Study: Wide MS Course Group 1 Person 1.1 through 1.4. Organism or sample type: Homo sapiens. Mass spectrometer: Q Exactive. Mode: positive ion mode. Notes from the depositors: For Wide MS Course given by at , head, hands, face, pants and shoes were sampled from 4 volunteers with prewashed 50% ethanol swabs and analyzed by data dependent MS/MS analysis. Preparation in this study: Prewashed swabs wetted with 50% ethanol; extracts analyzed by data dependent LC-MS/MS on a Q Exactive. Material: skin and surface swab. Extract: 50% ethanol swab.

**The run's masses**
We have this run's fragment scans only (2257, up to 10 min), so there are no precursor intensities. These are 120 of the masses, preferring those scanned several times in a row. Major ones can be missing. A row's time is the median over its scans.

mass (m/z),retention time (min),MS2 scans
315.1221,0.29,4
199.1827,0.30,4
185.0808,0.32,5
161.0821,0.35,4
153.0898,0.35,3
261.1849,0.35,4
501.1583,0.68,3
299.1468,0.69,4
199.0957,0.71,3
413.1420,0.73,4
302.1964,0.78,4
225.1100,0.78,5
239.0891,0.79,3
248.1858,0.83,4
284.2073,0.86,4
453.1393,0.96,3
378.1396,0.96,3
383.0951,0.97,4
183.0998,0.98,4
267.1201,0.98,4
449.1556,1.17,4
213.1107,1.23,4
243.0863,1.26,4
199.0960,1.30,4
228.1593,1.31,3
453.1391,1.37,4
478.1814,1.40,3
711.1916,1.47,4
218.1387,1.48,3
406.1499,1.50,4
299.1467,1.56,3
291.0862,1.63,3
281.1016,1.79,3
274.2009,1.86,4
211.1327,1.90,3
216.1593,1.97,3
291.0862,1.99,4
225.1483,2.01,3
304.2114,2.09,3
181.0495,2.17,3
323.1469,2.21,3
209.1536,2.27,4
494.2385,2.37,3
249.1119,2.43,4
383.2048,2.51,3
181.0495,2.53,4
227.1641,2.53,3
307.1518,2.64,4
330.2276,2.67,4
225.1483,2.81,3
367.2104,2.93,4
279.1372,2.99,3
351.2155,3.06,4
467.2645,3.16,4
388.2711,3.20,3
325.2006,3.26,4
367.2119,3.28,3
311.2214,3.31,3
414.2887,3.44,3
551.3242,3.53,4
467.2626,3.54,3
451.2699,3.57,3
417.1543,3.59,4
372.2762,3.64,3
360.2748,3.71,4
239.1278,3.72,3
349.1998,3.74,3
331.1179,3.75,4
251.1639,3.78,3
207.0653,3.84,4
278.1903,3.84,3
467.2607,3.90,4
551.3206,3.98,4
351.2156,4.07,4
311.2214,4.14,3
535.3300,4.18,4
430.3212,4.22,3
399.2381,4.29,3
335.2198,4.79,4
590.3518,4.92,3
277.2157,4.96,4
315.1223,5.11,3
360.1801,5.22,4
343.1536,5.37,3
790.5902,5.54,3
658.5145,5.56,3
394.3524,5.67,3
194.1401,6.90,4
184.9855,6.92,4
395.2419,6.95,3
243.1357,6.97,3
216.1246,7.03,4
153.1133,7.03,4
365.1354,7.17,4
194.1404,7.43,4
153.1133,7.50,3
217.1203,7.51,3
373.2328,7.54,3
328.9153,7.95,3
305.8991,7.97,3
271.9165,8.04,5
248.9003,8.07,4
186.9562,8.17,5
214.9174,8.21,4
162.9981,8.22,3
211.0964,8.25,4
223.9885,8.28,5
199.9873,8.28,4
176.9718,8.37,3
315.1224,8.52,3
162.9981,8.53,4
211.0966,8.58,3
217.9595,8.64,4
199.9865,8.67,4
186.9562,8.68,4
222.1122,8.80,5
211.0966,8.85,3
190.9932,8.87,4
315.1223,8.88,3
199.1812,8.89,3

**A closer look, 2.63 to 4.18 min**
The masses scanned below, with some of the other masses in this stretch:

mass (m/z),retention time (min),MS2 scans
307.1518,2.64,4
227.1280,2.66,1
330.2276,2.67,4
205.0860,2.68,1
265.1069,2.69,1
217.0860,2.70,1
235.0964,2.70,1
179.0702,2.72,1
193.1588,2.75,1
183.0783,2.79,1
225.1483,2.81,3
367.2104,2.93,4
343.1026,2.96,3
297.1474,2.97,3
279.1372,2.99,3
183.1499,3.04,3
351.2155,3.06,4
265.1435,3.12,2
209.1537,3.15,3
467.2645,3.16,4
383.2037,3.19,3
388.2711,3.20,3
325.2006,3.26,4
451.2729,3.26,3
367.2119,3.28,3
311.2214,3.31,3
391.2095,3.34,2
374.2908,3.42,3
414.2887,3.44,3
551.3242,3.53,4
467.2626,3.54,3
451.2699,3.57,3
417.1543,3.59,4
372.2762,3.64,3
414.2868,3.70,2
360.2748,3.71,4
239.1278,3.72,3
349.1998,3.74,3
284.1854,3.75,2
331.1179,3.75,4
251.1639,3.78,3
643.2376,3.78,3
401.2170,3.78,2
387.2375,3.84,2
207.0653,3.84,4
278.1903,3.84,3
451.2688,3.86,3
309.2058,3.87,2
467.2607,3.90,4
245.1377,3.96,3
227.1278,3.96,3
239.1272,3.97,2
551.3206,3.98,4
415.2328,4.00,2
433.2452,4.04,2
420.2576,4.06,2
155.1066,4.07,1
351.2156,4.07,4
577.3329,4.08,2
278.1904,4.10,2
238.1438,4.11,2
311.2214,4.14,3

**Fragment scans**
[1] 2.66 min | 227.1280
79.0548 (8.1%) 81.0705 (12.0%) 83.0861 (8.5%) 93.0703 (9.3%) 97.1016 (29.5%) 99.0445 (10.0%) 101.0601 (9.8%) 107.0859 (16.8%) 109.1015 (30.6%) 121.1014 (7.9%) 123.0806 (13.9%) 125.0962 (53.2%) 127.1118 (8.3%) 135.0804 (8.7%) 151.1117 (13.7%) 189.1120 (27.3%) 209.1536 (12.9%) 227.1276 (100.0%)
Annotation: The ion is C12H19O4+. (p = 1.00).
Assigned peaks: 227.1276 = C12H19O4+ precursor | 189.1120 = C9H17O4+ (C3H2 lost) | 151.1117 = C10H15O+ (C2H4O3 lost) | 127.1118 = C8H15O+ (C4H4O3 lost) | 109.1015 = C8H13+ (C4H6O4 lost) | 107.0859 = C8H11+ (C4H8O4 lost) | 101.0601 = C5H9O2+ (C7H10O2 lost) | 99.0445 = C5H7O2+ (C7H12O2 lost) | 97.1016 = C7H13+ (C5H6O4 lost) | 93.0703 = C7H9+ (C5H10O4 lost) | 83.0861 = C6H11+ (C6H8O4 lost) | 81.0705 = C6H9+ (C6H10O4 lost) | 79.0548 = C6H7+ (C6H12O4 lost)

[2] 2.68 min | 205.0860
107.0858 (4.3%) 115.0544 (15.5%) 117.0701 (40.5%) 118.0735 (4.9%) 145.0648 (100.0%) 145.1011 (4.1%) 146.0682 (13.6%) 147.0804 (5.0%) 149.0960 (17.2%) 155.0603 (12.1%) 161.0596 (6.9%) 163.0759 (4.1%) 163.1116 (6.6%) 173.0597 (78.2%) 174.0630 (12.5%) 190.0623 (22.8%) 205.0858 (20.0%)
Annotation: Level 3: related to the [M+H-H2O]+ ion of Sinapyl alcohol, COc1cc(C=CCO)cc(OC)c1O, with +C (+12.0000 Da). Ion formula C12H13O3+. The formula is firmer than the structure.
Assigned peaks: 205.0858 = C12H13O3+ precursor | 190.0623 = C11H10O3+• | 173.0597 = C11H9O2+ (CH4O lost) | 161.0596 = C10H9O2+ (C2H4O lost) | 147.0804 = C10H11O+ (C2H2O2 lost) | 145.0648 = C10H9O+ (C2H4O2 lost) | 117.0701 = C9H9+ (C3H4O3 lost) | 115.0544 = C9H7+ (C3H6O3 lost) | 107.0858 = C8H11+ (C4H2O3 lost)

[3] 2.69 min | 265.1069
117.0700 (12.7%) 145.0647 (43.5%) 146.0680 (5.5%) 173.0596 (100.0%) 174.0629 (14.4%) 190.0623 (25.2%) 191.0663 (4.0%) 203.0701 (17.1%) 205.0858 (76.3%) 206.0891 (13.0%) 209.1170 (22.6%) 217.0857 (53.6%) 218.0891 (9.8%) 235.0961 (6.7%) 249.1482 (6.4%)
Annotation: The ion is C14H17O5+. (p = 1.00).
Assigned peaks: 235.0961 = C13H15O4+ (CH2O lost) | 217.0857 = C13H13O3+ (CH4O2 lost) | 209.1170 = C12H17O3+ (C2O2 lost) | 205.0858 = C12H13O3+ (C2H4O2 lost) | 203.0701 = C12H11O3+ (C2H6O2 lost) | 190.0623 = C11H10O3+• | 173.0596 = C11H9O2+ (C3H8O3 lost) | 145.0647 = C10H9O+ (C4H8O4 lost) | 117.0700 = C9H9+ (C5H8O5 lost)

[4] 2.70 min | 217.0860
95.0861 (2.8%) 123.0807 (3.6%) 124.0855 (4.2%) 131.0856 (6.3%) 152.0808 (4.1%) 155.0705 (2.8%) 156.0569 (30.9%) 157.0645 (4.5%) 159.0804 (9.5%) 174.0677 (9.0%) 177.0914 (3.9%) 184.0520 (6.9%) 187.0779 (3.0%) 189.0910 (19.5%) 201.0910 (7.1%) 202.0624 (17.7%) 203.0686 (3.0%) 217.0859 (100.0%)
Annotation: The ion is C13H13O3+. (p = 1.00).
Assigned peaks: 217.0859 = C13H13O3+ precursor | 202.0624 = C12H10O3+• | 189.0910 = C12H13O2+ (CO lost) | 184.0520 = C12H8O2+• | 174.0677 = C11H10O2+• | 159.0804 = C11H11O+ (C2H2O2 lost) | 157.0645 = C11H9O+ (C2H4O2 lost) | 156.0569 = C11H8O+• | 131.0856 = C10H11+ (C3H2O3 lost)

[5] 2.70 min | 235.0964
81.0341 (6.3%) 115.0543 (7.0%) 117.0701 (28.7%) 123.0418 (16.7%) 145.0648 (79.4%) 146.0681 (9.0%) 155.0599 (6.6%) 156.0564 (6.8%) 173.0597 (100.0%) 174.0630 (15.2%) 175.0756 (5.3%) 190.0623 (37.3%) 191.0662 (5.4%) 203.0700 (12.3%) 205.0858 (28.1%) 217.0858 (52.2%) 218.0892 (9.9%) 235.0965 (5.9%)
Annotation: The ion is C13H15O4+. (p = 1.00).
Assigned peaks: 235.0965 = C13H15O4+ precursor | 217.0858 = C13H13O3+ (H2O lost) | 205.0858 = C12H13O3+ (CH2O lost) | 203.0700 = C12H11O3+ (CH4O lost) | 190.0623 = C11H10O3+• | 175.0756 = C11H11O2+ (C2H4O2 lost) | 173.0597 = C11H9O2+ (C2H6O2 lost) | 145.0648 = C10H9O+ (C3H6O3 lost) | 117.0701 = C9H9+ (C4H6O4 lost) | 115.0543 = C9H7+ (C4H8O4 lost) | 81.0341 = C5H5O+ (C8H10O3 lost)

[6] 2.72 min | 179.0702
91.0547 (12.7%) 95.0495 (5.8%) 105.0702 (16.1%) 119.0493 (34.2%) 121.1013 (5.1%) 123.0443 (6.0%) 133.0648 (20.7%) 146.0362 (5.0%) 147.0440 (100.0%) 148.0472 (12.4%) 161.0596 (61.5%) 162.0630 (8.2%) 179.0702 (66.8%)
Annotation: [M+H]+ of Coniferyl aldehyde (C10H10O3); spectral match. COc1cc(C=CC=O)ccc1O.
Assigned peaks: 179.0702 = C10H11O3+ precursor | 161.0596 = C10H9O2+ (H2O lost) | 147.0440 = C9H7O2+ coumaroyl acylium | 133.0648 = C9H9O+ (CH2O2 lost) | 123.0443 = C7H7O2+ from *c1ccc(O)c(OC)c1 | 119.0493 = C8H7O+ (C2H4O2 lost) | 105.0702 = C8H9+ (C2H2O3 lost) | 95.0495 = C6H7O+ (C4H4O2 lost) | 91.0547 = C7H7+ benzyl/tropylium

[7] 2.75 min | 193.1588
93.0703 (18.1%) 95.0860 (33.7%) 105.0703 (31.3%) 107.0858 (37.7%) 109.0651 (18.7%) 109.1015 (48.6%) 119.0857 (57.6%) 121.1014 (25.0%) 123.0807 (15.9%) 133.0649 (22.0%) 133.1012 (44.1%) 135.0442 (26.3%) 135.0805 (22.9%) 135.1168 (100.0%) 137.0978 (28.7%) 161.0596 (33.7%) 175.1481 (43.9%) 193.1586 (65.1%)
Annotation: The ion is C13H21O+. (p = 1.00).
Assigned peaks: 193.1586 = C13H21O+ precursor | 175.1481 = C13H19+ (H2O lost) | 135.1168 = C10H15+ (C3H6O lost) | 133.1012 = C10H13+ (C3H8O lost) | 119.0857 = C9H11+ (C4H10O lost) | 109.1015 = C8H13+ (C5H8O lost) | 109.0651 = C7H9O+ (C6H12 lost) | 107.0858 = C8H11+ (C5H10O lost) | 105.0703 = C8H9+ (C5H12O lost) | 95.0860 = C7H11+ (C6H10O lost) | 93.0703 = C7H9+ (C6H12O lost)

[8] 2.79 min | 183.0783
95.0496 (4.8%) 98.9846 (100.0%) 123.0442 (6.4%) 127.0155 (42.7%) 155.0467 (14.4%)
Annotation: Best structure, with high confidence: Triethyl phosphate, CCOP(=O)(OCC)OCC (C6H15O4P, [M+H]+). (p = 0.97). Class: Organic phosphoric acids and derivatives.
Structure candidates for C6H15O4P [M+H]+, most likely first: 97% Triethyl phosphate, CCOP(=O)(OCC)OCC | 3% not listed
Assigned peaks: 155.0467 = C4H12O4P+ (C2H4 lost) | 127.0155 = C2H8O4P+ (C4H8 lost) | 98.9846 = H4O4P+ (C6H12 lost) | 95.0496 = C6H7O+

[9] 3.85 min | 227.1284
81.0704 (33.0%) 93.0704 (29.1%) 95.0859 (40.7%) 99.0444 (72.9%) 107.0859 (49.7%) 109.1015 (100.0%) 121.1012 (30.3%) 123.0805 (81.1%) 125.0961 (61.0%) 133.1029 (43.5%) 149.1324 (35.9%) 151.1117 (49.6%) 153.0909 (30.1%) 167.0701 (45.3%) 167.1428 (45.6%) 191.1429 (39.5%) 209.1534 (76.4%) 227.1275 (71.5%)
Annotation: The ion is C12H19O4+. Possibly formed in the source. (p = 0.98).
Assigned peaks: 227.1275 = C12H19O4+ precursor | 167.0701 = C9H11O3+ (C3H8O lost) | 153.0909 = C9H13O2+ (C3H6O2 lost) | 151.1117 = C10H15O+ (C2H4O3 lost) | 149.1324 = C11H17+ (CH2O4 lost) | 109.1015 = C8H13+ (C4H6O4 lost) | 107.0859 = C8H11+ (C4H8O4 lost) | 99.0444 = C5H7O2+ (C7H12O2 lost) | 95.0859 = C7H11+ (C5H8O4 lost) | 93.0704 = C7H9+ (C5H10O4 lost) | 81.0704 = C6H9+ (C6H10O4 lost)

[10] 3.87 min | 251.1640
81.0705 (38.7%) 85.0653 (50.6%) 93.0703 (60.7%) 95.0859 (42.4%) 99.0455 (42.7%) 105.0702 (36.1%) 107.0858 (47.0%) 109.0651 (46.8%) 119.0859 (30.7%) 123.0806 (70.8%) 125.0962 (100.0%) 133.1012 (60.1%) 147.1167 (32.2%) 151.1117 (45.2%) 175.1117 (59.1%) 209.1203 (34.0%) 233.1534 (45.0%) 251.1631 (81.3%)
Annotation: The ion is C15H23O3+. (p = 1.00).
Assigned peaks: 251.1631 = C15H23O3+ precursor | 233.1534 = C15H21O2+ (H2O lost) | 175.1117 = C12H15O+ (C3H8O2 lost) | 151.1117 = C10H15O+ (C5H8O2 lost) | 147.1167 = C11H15+ (C4H8O3 lost) | 133.1012 = C10H13+ (C5H10O3 lost) | 119.0859 = C9H11+ (C6H12O3 lost) | 109.0651 = C7H9O+ (C8H14O2 lost) | 107.0858 = C8H11+ (C7H12O3 lost) | 105.0702 = C8H9+ (C7H14O3 lost) | 95.0859 = C7H11+ (C8H12O3 lost) | 93.0703 = C7H9+ (C8H14O3 lost) | 85.0653 = C5H9O+ (C10H14O2 lost) | 81.0705 = C6H9+ (C9H14O3 lost)

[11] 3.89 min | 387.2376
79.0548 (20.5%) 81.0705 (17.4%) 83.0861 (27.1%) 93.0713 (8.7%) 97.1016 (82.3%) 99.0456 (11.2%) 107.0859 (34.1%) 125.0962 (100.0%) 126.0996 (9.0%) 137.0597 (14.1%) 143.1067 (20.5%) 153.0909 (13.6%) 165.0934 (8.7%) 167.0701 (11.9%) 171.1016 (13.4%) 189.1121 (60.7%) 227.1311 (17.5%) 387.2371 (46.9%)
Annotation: The ion is C20H35O7+. (p = 0.97).
Assigned peaks: 387.2371 = C20H35O7+ precursor | 189.1121 = C9H17O4+ (C11H18O3 lost) | 171.1016 = C9H15O3+ | 167.0701 = C9H11O3+ | 153.0909 = C9H13O2+ | 143.1067 = C8H15O2+ | 137.0597 = C8H9O2+ | 107.0859 = C8H11+ | 97.1016 = C7H13+ | 83.0861 = C6H11+ | 81.0705 = C6H9+ | 79.0548 = C6H7+

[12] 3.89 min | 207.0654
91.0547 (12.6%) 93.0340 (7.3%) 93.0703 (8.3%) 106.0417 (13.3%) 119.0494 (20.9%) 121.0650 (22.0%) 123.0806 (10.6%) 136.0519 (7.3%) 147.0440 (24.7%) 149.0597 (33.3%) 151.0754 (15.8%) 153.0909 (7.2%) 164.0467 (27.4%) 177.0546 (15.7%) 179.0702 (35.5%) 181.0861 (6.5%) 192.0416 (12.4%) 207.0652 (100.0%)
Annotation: The ion is C11H11O4+. (p = 1.00).
Assigned peaks: 207.0652 = C11H11O4+ precursor | 192.0416 = C10H8O4+• | 179.0702 = C10H11O3+ (CO lost) | 177.0546 = C10H9O3+ (CH2O lost) | 164.0467 = C9H8O3+• | 151.0754 = C9H11O2+ (C2O2 lost) | 149.0597 = C9H9O2+ (C2H2O2 lost) | 147.0440 = C9H7O2+ (C2H4O2 lost) | 136.0519 = C8H8O2+• | 121.0650 = C8H9O+ (C3H2O3 lost) | 119.0494 = C8H7O+ (C3H4O3 lost) | 106.0417 = C7H6O+• | 93.0703 = C7H9+ (C4H2O4 lost) | 93.0340 = C6H5O+ (C5H6O3 lost) | 91.0547 = C7H7+ (C4H4O4 lost)

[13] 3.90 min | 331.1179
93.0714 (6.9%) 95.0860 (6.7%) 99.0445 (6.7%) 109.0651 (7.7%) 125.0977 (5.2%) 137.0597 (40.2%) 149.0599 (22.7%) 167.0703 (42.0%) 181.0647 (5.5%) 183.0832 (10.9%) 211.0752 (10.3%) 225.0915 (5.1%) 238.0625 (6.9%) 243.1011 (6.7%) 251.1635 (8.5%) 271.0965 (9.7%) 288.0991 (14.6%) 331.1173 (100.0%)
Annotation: Ion C18H19O6+, likely [M+H]+ of C18H18O6; structure open. (p = 0.81).
Assigned peaks: 331.1173 = C18H19O6+ precursor | 288.0991 = C16H16O5+• | 271.0965 = C16H15O4+ (C2H4O2 lost) | 243.1011 = C15H15O3+ (C3H4O3 lost) | 238.0625 = C15H10O3+• | 225.0915 = C15H13O2+ (C3H6O4 lost) | 211.0752 = C14H11O2+ (C4H8O4 lost) | 181.0647 = C13H9O+ (C5H10O5 lost) | 167.0703 = C9H11O3+ (C9H8O3 lost) | 149.0599 = C9H9O2+ (C9H10O4 lost) | 137.0597 = C8H9O2+ (C10H10O4 lost) | 109.0651 = C7H9O+ | 99.0445 = C5H7O2+ | 95.0860 = C7H11+

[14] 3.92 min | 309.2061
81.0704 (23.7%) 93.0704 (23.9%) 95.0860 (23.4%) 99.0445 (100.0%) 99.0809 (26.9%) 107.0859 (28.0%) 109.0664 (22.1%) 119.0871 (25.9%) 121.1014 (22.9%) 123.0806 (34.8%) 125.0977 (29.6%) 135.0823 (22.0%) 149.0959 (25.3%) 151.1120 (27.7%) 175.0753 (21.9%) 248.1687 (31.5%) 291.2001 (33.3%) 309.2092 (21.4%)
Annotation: The ion is C18H29O4+. (p = 1.00).
Assigned peaks: 309.2092 = C18H29O4+ precursor | 151.1120 = C10H15O+ (C8H14O3 lost) | 149.0959 = C10H13O+ (C8H16O3 lost) | 107.0859 = C8H11+ | 99.0809 = C6H11O+ | 99.0445 = C5H7O2+ | 95.0860 = C7H11+ | 93.0704 = C7H9+ | 81.0704 = C6H9+

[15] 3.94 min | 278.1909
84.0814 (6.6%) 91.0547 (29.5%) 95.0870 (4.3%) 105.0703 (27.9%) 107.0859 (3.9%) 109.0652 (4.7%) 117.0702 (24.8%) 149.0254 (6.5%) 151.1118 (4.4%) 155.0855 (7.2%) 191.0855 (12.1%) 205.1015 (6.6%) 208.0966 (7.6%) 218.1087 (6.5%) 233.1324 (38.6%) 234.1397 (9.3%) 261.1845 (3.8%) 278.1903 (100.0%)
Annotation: The ion is C20H24N+. (p = 1.00).
Assigned peaks: 278.1903 = C20H24N+ precursor | 234.1397 = C18H18+• | 233.1324 = C18H17+ (C2H7N lost) | 218.1087 = C17H14+• | 205.1015 = C16H13+ (C4H11N lost) | 191.0855 = C15H11+ (C5H13N lost) | 155.0855 = C12H11+ (C8H13N lost) | 117.0702 = C9H9+ (C11H15N lost) | 107.0859 = C8H11+ (C12H13N lost) | 105.0703 = C8H9+ (C12H15N lost) | 91.0547 = C7H7+ (C13H17N lost) | 84.0814 = C5H10N+ (C15H14 lost)

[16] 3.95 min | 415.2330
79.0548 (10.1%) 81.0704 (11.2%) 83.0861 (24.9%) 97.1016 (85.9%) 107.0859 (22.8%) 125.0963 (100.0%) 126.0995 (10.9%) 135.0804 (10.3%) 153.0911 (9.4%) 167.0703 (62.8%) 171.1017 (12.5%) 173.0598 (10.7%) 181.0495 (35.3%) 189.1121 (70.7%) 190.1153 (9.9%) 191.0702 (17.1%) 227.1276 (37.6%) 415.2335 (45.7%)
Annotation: The ion is C21H35O8+. (p = 0.94).
Assigned peaks: 415.2335 = C21H35O8+ precursor | 227.1276 = C12H19O4+ (C9H16O4 lost) | 191.0702 = C11H11O3+ | 189.1121 = C9H17O4+ | 181.0495 = C9H9O4+ | 173.0598 = C11H9O2+ | 171.1017 = C9H15O3+ | 167.0703 = C9H11O3+ | 153.0911 = C9H13O2+ | 107.0859 = C8H11+ | 97.1016 = C7H13+ | 83.0861 = C6H11+ | 81.0704 = C6H9+ | 79.0548 = C6H7+

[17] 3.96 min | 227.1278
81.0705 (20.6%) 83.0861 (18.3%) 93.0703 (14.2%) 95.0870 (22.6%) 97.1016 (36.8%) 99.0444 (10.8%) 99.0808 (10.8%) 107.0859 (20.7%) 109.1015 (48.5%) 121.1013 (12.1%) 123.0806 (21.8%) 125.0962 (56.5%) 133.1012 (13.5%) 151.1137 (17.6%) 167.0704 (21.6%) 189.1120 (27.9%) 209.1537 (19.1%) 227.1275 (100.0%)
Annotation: The ion is C12H19O4+. Possibly formed in the source. (p = 0.99).
Assigned peaks: 227.1275 = C12H19O4+ precursor | 189.1120 = C9H17O4+ (C3H2 lost) | 167.0704 = C9H11O3+ (C3H8O lost) | 133.1012 = C10H13+ (C2H6O4 lost) | 109.1015 = C8H13+ (C4H6O4 lost) | 107.0859 = C8H11+ (C4H8O4 lost) | 99.0808 = C6H11O+ (C6H8O3 lost) | 99.0444 = C5H7O2+ (C7H12O2 lost) | 97.1016 = C7H13+ (C5H6O4 lost) | 93.0703 = C7H9+ (C5H10O4 lost) | 83.0861 = C6H11+ (C6H8O4 lost) | 81.0705 = C6H9+ (C6H10O4 lost)

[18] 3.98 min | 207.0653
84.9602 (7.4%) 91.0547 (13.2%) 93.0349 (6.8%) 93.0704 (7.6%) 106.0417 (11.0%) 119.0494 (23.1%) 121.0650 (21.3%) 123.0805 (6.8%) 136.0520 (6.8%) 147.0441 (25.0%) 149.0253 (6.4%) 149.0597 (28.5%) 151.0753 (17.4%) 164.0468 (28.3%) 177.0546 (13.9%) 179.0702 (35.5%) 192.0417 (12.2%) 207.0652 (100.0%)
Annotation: The ion is C11H11O4+. (p = 1.00).
Assigned peaks: 207.0652 = C11H11O4+ precursor | 192.0417 = C10H8O4+• | 179.0702 = C10H11O3+ (CO lost) | 177.0546 = C10H9O3+ (CH2O lost) | 164.0468 = C9H8O3+• | 151.0753 = C9H11O2+ (C2O2 lost) | 149.0597 = C9H9O2+ (C2H2O2 lost) | 147.0441 = C9H7O2+ (C2H4O2 lost) | 136.0520 = C8H8O2+• | 121.0650 = C8H9O+ (C3H2O3 lost) | 119.0494 = C8H7O+ (C3H4O3 lost) | 106.0417 = C7H6O+• | 93.0704 = C7H9+ (C4H2O4 lost) | 91.0547 = C7H7+ (C4H4O4 lost)

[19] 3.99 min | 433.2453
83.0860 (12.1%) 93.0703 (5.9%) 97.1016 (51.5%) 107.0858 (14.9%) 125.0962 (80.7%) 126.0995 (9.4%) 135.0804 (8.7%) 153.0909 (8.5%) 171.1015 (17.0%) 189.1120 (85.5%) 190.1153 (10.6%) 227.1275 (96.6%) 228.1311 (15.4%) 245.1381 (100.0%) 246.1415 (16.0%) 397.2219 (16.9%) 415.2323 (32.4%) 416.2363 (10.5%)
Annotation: Ion formula probably C21H37O9+.
Assigned peaks: 415.2323 = C21H35O8+ (H2O lost) | 397.2219 = C21H33O7+ (2 H2O lost) | 245.1381 = C12H21O5+ (C9H16O4 lost) | 227.1275 = C12H19O4+ | 189.1120 = C9H17O4+ | 171.1015 = C9H15O3+ | 153.0909 = C9H13O2+ | 107.0858 = C8H11+ | 97.1016 = C7H13+ | 93.0703 = C7H9+ | 83.0860 = C6H11+

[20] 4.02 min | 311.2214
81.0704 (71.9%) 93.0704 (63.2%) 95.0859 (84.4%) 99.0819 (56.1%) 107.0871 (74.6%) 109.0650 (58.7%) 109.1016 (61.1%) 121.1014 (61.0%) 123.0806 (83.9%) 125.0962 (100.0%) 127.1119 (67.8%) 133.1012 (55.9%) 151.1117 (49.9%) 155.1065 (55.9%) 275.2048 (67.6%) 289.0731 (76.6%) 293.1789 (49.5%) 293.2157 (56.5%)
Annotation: The ion is C18H31O4+. (p = 0.97).
Assigned peaks: 155.1065 = C9H15O2+ (C9H16O2 lost) | 151.1117 = C10H15O+ (C8H16O3 lost) | 133.1012 = C10H13+ (C8H18O4 lost) | 127.1119 = C8H15O+ (C10H16O3 lost) | 109.1016 = C8H13+ | 109.0650 = C7H9O+ | 95.0859 = C7H11+ | 93.0704 = C7H9+ | 81.0704 = C6H9+

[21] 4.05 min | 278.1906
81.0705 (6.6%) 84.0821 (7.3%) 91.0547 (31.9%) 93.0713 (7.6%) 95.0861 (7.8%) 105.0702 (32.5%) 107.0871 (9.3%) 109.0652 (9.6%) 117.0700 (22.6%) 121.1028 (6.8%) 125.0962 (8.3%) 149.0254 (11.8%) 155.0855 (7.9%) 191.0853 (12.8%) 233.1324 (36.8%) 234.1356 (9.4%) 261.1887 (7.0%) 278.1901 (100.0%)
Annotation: The ion is C20H24N+. (p = 0.99).
Assigned peaks: 278.1901 = C20H24N+ precursor | 233.1324 = C18H17+ (C2H7N lost) | 191.0853 = C15H11+ (C5H13N lost) | 155.0855 = C12H11+ (C8H13N lost) | 117.0700 = C9H9+ (C11H15N lost) | 105.0702 = C8H9+ (C12H15N lost) | 95.0861 = C7H11+ (C13H13N lost) | 91.0547 = C7H7+ (C13H17N lost) | 81.0705 = C6H9+ (C14H15N lost)

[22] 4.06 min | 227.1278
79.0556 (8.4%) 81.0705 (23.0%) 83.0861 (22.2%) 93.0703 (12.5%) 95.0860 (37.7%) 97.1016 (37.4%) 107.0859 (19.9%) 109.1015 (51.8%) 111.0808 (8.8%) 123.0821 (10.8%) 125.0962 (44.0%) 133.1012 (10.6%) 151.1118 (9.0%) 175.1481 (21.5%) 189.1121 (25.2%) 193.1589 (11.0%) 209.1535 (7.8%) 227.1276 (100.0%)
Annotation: The ion is C12H19O4+. Possibly formed in the source. (p = 0.99).
Assigned peaks: 227.1276 = C12H19O4+ precursor | 189.1121 = C9H17O4+ (C3H2 lost) | 151.1118 = C10H15O+ (C2H4O3 lost) | 133.1012 = C10H13+ (C2H6O4 lost) | 111.0808 = C7H11O+ (C5H8O3 lost) | 109.1015 = C8H13+ (C4H6O4 lost) | 107.0859 = C8H11+ (C4H8O4 lost) | 97.1016 = C7H13+ (C5H6O4 lost) | 95.0860 = C7H11+ (C5H8O4 lost) | 93.0703 = C7H9+ (C5H10O4 lost) | 83.0861 = C6H11+ (C6H8O4 lost) | 81.0705 = C6H9+ (C6H10O4 lost)

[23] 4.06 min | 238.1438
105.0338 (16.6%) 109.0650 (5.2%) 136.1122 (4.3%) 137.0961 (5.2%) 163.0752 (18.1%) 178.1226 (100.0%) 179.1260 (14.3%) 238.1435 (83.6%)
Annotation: The ion is C13H20NO3+. (p = 1.00).
Assigned peaks: 238.1435 = C13H20NO3+ precursor | 178.1226 = C11H16NO+ (C2H4O2 lost) | 163.0752 = C10H11O2+ (C3H9NO lost) | 137.0961 = C9H13O+ (C4H7NO2 lost) | 136.1122 = C9H14N+ (C4H6O3 lost) | 109.0650 = C7H9O+ (C6H11NO2 lost) | 105.0338 = C7H5O+ (C6H15NO2 lost)

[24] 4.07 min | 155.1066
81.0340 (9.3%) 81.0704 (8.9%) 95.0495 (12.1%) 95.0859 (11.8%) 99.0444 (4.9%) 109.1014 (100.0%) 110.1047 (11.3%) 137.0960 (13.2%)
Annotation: The ion is C9H15O2+. (p = 1.00).
Assigned peaks: 137.0960 = C9H13O+ (H2O lost) | 109.1014 = C8H13+ (CH2O2 lost) | 99.0444 = C5H7O2+ (C4H8 lost) | 95.0859 = C7H11+ (C2H4O2 lost) | 95.0495 = C6H7O+ (C3H8O lost) | 81.0704 = C6H9+ (C3H6O2 lost) | 81.0340 = C5H5O+ (C4H10O lost)

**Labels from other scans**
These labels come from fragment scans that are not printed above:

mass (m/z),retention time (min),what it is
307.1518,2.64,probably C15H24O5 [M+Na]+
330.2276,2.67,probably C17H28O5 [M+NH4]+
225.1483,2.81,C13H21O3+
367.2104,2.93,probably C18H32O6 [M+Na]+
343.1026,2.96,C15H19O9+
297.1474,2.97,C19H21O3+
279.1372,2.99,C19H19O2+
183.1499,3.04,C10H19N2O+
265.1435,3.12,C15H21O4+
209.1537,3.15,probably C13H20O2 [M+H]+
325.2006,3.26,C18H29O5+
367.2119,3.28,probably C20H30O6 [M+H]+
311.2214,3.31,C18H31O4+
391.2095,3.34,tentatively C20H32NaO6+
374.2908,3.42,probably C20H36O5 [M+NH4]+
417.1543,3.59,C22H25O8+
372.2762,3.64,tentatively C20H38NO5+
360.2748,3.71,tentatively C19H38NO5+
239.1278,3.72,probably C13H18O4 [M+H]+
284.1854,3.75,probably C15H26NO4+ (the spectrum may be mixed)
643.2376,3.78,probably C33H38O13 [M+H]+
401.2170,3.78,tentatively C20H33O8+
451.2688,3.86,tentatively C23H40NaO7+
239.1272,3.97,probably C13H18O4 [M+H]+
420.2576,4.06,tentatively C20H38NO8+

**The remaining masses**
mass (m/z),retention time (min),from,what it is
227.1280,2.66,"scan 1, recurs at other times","C12H19O4+ (perhaps background, or a peak's tail)"
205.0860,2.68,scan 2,C12H13O3+
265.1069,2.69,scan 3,C14H17O5+
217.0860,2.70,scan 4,C13H13O3+
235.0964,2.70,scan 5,C13H15O4+
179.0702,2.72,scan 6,"putatively Coniferyl aldehyde, C10H10O3 [M+H]+"
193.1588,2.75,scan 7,C13H21O+
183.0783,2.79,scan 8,"Triethyl phosphate, C6H15O4P [M+H]+, usually a lab contaminant"
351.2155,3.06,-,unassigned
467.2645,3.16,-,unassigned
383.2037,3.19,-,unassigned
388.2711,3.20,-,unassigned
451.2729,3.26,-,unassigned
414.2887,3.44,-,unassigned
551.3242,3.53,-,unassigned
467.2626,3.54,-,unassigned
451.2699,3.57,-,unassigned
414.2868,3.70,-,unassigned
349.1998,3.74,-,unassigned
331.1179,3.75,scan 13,probably C18H18O6 [M+H]+
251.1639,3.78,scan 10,C15H23O3+
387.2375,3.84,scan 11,C20H35O7+
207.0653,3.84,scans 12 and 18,C11H11O4+
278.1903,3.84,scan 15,C20H24N+
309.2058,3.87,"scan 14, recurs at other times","C18H29O4+ (perhaps background, or a peak's tail)"
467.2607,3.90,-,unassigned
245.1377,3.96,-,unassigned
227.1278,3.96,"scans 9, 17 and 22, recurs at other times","C12H19O4+ (perhaps background, or a peak's tail)"
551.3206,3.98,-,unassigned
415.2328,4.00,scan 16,C21H35O8+
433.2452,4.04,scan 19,tentatively C21H37O9+
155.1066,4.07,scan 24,C9H15O2+
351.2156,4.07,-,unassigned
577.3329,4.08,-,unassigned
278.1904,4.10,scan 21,C20H24N+
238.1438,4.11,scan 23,C13H20NO3+
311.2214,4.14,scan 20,C18H31O4+